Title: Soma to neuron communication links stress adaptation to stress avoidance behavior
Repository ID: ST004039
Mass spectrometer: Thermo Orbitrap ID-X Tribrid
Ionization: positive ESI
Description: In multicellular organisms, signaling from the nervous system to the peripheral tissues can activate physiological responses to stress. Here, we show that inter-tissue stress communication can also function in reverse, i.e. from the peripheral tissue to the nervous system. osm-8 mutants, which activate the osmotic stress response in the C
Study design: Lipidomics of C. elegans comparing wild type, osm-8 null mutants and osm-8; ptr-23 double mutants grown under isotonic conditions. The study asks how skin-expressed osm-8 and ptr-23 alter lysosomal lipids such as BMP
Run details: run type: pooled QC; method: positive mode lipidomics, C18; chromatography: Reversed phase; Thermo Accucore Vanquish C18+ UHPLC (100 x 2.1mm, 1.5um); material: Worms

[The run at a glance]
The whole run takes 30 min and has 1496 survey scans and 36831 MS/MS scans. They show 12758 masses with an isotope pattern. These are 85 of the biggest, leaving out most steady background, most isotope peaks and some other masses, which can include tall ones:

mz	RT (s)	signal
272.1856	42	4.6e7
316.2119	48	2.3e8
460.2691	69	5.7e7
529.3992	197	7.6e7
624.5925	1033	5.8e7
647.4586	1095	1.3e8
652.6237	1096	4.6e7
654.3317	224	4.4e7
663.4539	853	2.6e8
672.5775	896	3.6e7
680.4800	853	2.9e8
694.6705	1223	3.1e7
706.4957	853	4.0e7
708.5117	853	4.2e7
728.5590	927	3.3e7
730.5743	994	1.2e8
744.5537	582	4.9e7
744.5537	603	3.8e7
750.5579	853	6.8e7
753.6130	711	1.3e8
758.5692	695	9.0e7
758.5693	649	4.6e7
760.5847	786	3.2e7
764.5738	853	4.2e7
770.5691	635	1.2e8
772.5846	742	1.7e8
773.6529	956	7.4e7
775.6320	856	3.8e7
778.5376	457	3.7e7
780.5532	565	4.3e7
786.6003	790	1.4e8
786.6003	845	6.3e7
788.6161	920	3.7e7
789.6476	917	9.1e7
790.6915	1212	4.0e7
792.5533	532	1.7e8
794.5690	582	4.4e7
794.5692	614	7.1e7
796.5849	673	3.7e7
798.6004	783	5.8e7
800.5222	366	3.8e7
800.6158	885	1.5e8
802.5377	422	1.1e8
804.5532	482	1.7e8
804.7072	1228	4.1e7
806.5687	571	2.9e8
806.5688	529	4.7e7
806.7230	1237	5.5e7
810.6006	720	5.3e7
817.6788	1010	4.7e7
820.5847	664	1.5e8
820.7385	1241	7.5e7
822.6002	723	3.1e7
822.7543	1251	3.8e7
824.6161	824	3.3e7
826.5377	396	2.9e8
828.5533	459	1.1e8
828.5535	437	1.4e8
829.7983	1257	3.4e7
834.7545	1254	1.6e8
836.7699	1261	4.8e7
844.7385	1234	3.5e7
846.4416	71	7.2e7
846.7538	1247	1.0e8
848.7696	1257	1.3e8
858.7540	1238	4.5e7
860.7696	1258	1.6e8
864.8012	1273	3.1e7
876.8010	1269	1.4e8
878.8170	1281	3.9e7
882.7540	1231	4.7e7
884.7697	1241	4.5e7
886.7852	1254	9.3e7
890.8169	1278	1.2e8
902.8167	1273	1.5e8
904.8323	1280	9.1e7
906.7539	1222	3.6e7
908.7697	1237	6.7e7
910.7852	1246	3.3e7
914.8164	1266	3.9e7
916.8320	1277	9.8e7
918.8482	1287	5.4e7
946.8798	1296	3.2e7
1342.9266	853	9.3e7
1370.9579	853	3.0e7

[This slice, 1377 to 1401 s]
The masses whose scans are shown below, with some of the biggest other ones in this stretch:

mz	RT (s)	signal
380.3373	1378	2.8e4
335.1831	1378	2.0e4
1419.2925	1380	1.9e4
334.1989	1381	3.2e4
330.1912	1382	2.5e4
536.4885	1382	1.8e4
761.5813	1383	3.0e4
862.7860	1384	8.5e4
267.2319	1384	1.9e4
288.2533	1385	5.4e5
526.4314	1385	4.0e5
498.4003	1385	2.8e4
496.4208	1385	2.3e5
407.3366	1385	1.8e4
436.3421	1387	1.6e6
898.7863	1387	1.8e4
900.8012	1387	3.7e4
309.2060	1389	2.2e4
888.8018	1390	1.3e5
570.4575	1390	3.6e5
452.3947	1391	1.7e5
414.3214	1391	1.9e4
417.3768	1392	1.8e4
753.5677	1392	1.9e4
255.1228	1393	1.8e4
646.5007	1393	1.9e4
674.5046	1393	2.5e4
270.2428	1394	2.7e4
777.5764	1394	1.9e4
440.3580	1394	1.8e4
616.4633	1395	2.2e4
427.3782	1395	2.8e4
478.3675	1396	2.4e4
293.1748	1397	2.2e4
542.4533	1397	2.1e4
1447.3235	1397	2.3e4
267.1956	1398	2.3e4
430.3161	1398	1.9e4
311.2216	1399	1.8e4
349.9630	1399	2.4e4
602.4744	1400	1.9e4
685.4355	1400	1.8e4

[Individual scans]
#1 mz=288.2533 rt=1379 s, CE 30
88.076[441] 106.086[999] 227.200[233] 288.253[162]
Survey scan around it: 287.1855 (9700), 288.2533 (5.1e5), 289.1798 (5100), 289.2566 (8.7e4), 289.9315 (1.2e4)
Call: Neutral formula C16H33NO3 ([M+H]+); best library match Lauryl diethanolamide, SMILES CCCCCCCCCCCC(=O)N(CCO)CCO. Branching and double-bond position are not determined by this spectrum.
Assigned peaks:
- m/z 88.076 C4H10NO+
- m/z 106.086 C4H12NO2+ (loss of C12H22O)
- m/z 227.200 C14H27O2+ (loss of C2H7NO)
- m/z 288.253 precursor

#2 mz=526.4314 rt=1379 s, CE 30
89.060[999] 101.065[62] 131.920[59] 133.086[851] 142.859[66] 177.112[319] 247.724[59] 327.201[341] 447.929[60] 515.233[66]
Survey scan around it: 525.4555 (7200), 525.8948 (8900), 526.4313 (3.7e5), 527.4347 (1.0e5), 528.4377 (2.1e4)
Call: C27H60NO8+; most likely C27H56O8 as [M+NH4]+. No structure assigned. (p = 0.97). Class: Organooxygen compounds.
Assigned peaks:
- m/z 327.201 C14H31O8+ (loss of C13H29N)
Possible structures for C27H56O8 [M+NH4]+ (probability):
- CCCCCCCCCCCCCOCCOCCOCCOCCOCCOCCOCCO (0.19)
- CCCCCCCCCCCC(C)OCCOCCOCCOCCOCCOCCOCCO (in silico) (0.10)
- not listed (0.71)

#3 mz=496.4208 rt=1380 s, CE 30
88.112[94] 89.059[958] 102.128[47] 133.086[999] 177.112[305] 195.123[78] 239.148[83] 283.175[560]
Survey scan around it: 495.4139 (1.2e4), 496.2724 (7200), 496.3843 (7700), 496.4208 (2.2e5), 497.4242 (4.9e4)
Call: C26H58NO7+; most likely C26H54O7 as [M+NH4]+. No structure assigned. (p = 0.91).
Assigned peaks:
- m/z 195.123 C8H19O5+
- m/z 239.148 C10H23O6+
- m/z 283.175 C12H27O7+

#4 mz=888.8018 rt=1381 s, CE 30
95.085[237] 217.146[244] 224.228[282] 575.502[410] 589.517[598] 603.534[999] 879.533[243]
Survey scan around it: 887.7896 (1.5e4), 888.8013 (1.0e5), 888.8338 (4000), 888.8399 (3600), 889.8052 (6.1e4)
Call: The ion is C56H106NO6+. (p = 0.99).
Assigned peaks:
- m/z 95.085 C7H11+
- m/z 217.146 C14H19NO+•
- m/z 575.502 C37H67O4+
- m/z 589.517 C38H69O4+
- m/z 603.534 C39H71O4+

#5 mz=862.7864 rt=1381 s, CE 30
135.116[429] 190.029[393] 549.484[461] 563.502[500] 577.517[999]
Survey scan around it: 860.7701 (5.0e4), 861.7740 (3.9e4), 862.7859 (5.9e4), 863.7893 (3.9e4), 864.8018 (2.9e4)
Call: C54H104NO6+; most likely C54H100O6 as [M+NH4]+. No structure assigned. (p = 0.93). Class: Glycerolipids.
Assigned peaks:
- m/z 135.116 C10H15+
- m/z 563.502 C36H67O4+
- m/z 577.517 C37H69O4+

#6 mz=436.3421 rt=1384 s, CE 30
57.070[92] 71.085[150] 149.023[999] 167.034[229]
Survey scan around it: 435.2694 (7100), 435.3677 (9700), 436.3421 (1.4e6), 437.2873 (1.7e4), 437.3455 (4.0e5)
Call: C26H46NO4+; most likely C26H42O4 as [M+NH4]+. No structure assigned. (p = 0.96).
Assigned peaks:
- m/z 57.070 C4H9+
- m/z 71.085 C5H11+
- m/z 149.023 C8H5O3+
- m/z 167.034 C8H7O4+

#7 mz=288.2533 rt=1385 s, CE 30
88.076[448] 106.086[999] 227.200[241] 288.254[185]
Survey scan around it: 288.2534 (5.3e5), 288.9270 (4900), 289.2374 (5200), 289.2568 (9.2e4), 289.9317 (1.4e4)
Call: Putatively Lauryl diethanolamide (C16H33NO3, [M+H]+): CCCCCCCCCCCC(=O)N(CCO)CCO Branching and double-bond position are not determined by this spectrum.
Assigned peaks:
- m/z 88.076 C4H10NO+
- m/z 106.086 C4H12NO2+ (loss of C12H22O)
- m/z 227.200 C14H27O2+ (loss of C2H7NO)
- m/z 288.254 precursor

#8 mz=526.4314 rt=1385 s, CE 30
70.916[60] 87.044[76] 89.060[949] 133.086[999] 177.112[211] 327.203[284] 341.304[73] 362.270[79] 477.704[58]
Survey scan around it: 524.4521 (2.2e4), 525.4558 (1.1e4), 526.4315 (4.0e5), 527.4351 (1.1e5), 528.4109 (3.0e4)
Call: C27H60NO8+; most likely C27H56O8 as [M+NH4]+. No structure assigned. (p = 0.98). Class: Organooxygen compounds.
Assigned peaks:
- m/z 87.044 C4H7O2+
Possible structures for C27H56O8 [M+NH4]+ (probability):
- CCCCCCCCCCCCCOCCOCCOCCOCCOCCOCCOCCO (0.19)
- CCCCCCCCCCCC(C)OCCOCCOCCOCCOCCOCCOCCO (in silico) (0.10)
- not listed (0.71)

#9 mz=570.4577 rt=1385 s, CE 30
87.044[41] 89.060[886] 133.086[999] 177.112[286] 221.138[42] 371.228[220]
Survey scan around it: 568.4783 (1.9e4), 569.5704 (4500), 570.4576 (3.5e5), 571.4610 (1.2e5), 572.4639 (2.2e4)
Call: C29H64NO9+; most likely C29H60O9 as [M+NH4]+. No structure assigned. (p = 0.96).
Assigned peaks:
- m/z 87.044 C4H7O2+
- m/z 89.060 C4H9O2+
- m/z 133.086 C6H13O3+
- m/z 177.112 C8H17O4+
- m/z 221.138 C10H21O5+
- m/z 371.228 C16H35O9+ (loss of C13H29N)
Possible structures for C29H60O9 [M+NH4]+ (probability):
- CCCCCCCCCCCC(C)OCCOCCOCCOCCOCCOCCOCCOCCO (0.26)
- CCCCCCCCCCCCCOCCOCCOCCOCCOCCOCCOCCOCCO (0.14)
- CCCCCCCCCCC(CC)OCCOCCOCCOCCOCCOCCOCCOCCO (in silico) (0.04)
- CCCCCCC(CCCCCC)OCCOCCOCCOCCOCCOCCOCCOCCO (in silico) (0.03)
- not listed (0.53)

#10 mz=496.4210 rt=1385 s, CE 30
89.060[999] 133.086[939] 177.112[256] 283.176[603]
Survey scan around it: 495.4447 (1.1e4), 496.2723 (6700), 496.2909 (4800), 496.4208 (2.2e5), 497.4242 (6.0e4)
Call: C26H58NO7+; most likely C26H54O7 as [M+NH4]+. No structure assigned. (p = 0.92)

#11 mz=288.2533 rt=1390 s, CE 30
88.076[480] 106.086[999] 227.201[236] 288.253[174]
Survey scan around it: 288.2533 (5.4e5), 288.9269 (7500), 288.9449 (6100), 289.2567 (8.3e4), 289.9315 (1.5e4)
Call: [M+H]+ of Lauryl diethanolamide (C16H33NO3); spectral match. C(CC)CCCCCCCCC(=O)N(CCO)CCO Branching and double-bond position are not determined by this spectrum.
Assigned peaks:
- m/z 88.076 C4H10NO+
- m/z 106.086 C4H12NO2+ (loss of C12H22O)
- m/z 227.201 C14H27O2+ (loss of C2H7NO)
- m/z 288.253 precursor

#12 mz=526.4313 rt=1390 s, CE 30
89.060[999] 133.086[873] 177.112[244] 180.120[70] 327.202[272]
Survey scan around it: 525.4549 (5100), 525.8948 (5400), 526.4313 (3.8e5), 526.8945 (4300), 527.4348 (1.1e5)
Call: C27H60NO8+; most likely C27H56O8 as [M+NH4]+. No structure assigned. (p = 0.98). Class: Organooxygen compounds.
Possible structures for C27H56O8 [M+NH4]+ (probability):
- CCCCCCCCCCCCCOCCOCCOCCOCCOCCOCCOCCO (0.19)
- CCCCCCCCCCCC(C)OCCOCCOCCOCCOCCOCCOCCO (in silico) (0.10)
- not listed (0.71)

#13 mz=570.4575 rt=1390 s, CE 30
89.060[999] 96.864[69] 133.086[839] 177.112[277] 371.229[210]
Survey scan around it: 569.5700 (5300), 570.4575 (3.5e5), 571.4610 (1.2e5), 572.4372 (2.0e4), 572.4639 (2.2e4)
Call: C29H64NO9+; most likely C29H60O9 as [M+NH4]+. No structure assigned. (p = 0.96).
Assigned peaks:
- m/z 89.060 C4H9O2+
- m/z 133.086 C6H13O3+
- m/z 177.112 C8H17O4+
Possible structures for C29H60O9 [M+NH4]+ (probability):
- CCCCCCCCCCCC(C)OCCOCCOCCOCCOCCOCCOCCOCCO (0.26)
- CCCCCCCCCCCCCOCCOCCOCCOCCOCCOCCOCCOCCO (0.14)
- CCCCCCCCCCC(CC)OCCOCCOCCOCCOCCOCCOCCOCCO (in silico) (0.04)
- CCCCCCC(CCCCCC)OCCOCCOCCOCCOCCOCCOCCOCCO (in silico) (0.03)
- not listed (0.53)

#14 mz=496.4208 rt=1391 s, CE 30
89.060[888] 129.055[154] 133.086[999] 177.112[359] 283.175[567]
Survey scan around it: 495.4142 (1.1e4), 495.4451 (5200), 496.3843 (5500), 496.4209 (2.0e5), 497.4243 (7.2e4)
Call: C26H58NO7+; most likely C26H54O7 as [M+NH4]+. No structure assigned. (p = 0.91). Class: Organooxygen compounds.
Assigned peaks:
- m/z 129.055 C6H9O3+
- m/z 283.175 C12H27O7+

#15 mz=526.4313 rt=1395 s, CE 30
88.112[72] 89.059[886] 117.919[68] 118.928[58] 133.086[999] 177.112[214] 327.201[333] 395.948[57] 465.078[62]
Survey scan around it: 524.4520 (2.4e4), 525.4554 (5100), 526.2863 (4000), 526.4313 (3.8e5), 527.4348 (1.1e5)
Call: C27H60NO8+; most likely C27H56O8 as [M+NH4]+. No structure assigned. (p = 0.97).
Assigned peaks:
- m/z 327.201 C14H31O8+ (loss of C13H29N)
Possible structures for C27H56O8 [M+NH4]+ (probability):
- CCCCCCCCCCCCCOCCOCCOCCOCCOCCOCCOCCO (0.19)
- CCCCCCCCCCCC(C)OCCOCCOCCOCCOCCOCCOCCO (in silico) (0.10)
- not listed (0.71)

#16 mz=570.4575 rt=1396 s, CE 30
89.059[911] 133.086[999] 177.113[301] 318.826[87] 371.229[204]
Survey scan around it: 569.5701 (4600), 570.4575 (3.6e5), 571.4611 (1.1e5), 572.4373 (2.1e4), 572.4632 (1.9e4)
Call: C29H64NO9+; most likely C29H60O9 as [M+NH4]+. No structure assigned. (p = 0.95).
Assigned peaks:
- m/z 89.059 C4H9O2+
- m/z 133.086 C6H13O3+
Possible structures for C29H60O9 [M+NH4]+ (probability):
- CCCCCCCCCCCC(C)OCCOCCOCCOCCOCCOCCOCCOCCO (0.26)
- CCCCCCCCCCCCCOCCOCCOCCOCCOCCOCCOCCOCCO (0.14)
- CCCCCCCCCCC(CC)OCCOCCOCCOCCOCCOCCOCCOCCO (in silico) (0.04)
- CCCCCCC(CCCCCC)OCCOCCOCCOCCOCCOCCOCCOCCO (in silico) (0.03)
- not listed (0.53)

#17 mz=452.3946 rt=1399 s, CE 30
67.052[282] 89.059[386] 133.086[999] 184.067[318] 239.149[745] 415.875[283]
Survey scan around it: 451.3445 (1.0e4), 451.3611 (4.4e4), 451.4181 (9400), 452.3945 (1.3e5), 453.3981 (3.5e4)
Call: C24H54NO6+; most likely C24H50O6 as [M+NH4]+. No structure assigned. (p = 0.93).
Assigned peaks:
- m/z 239.149 C10H23O6+

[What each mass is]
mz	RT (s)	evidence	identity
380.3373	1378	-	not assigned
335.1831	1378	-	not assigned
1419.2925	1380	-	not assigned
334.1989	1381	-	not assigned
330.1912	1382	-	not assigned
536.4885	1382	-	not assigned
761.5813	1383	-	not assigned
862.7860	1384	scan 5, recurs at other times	probably C54H100O6 [M+NH4]+ (perhaps background, or a peak's tail)
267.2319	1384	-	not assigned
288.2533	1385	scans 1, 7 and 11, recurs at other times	putatively Lauryl diethanolamide or an isomer, C16H33NO3 [M+H]+, usually a lab contaminant (perhaps background, or a peak's tail)
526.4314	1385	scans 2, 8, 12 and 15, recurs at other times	probably C27H56O8 [M+NH4]+ (perhaps background, or a peak's tail)
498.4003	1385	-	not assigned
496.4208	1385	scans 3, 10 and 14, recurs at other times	probably C26H54O7 [M+NH4]+ (perhaps background, or a peak's tail)
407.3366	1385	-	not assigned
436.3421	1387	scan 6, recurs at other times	probably C26H42O4 [M+NH4]+ (perhaps background, or a peak's tail)
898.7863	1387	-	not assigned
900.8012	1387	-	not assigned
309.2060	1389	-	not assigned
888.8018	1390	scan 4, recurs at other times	C56H106NO6+ (perhaps background, or a peak's tail)
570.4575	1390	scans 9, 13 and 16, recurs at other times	probably C29H60O9 [M+NH4]+ (perhaps background, or a peak's tail)
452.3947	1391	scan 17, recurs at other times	probably C24H50O6 [M+NH4]+ (perhaps background, or a peak's tail)
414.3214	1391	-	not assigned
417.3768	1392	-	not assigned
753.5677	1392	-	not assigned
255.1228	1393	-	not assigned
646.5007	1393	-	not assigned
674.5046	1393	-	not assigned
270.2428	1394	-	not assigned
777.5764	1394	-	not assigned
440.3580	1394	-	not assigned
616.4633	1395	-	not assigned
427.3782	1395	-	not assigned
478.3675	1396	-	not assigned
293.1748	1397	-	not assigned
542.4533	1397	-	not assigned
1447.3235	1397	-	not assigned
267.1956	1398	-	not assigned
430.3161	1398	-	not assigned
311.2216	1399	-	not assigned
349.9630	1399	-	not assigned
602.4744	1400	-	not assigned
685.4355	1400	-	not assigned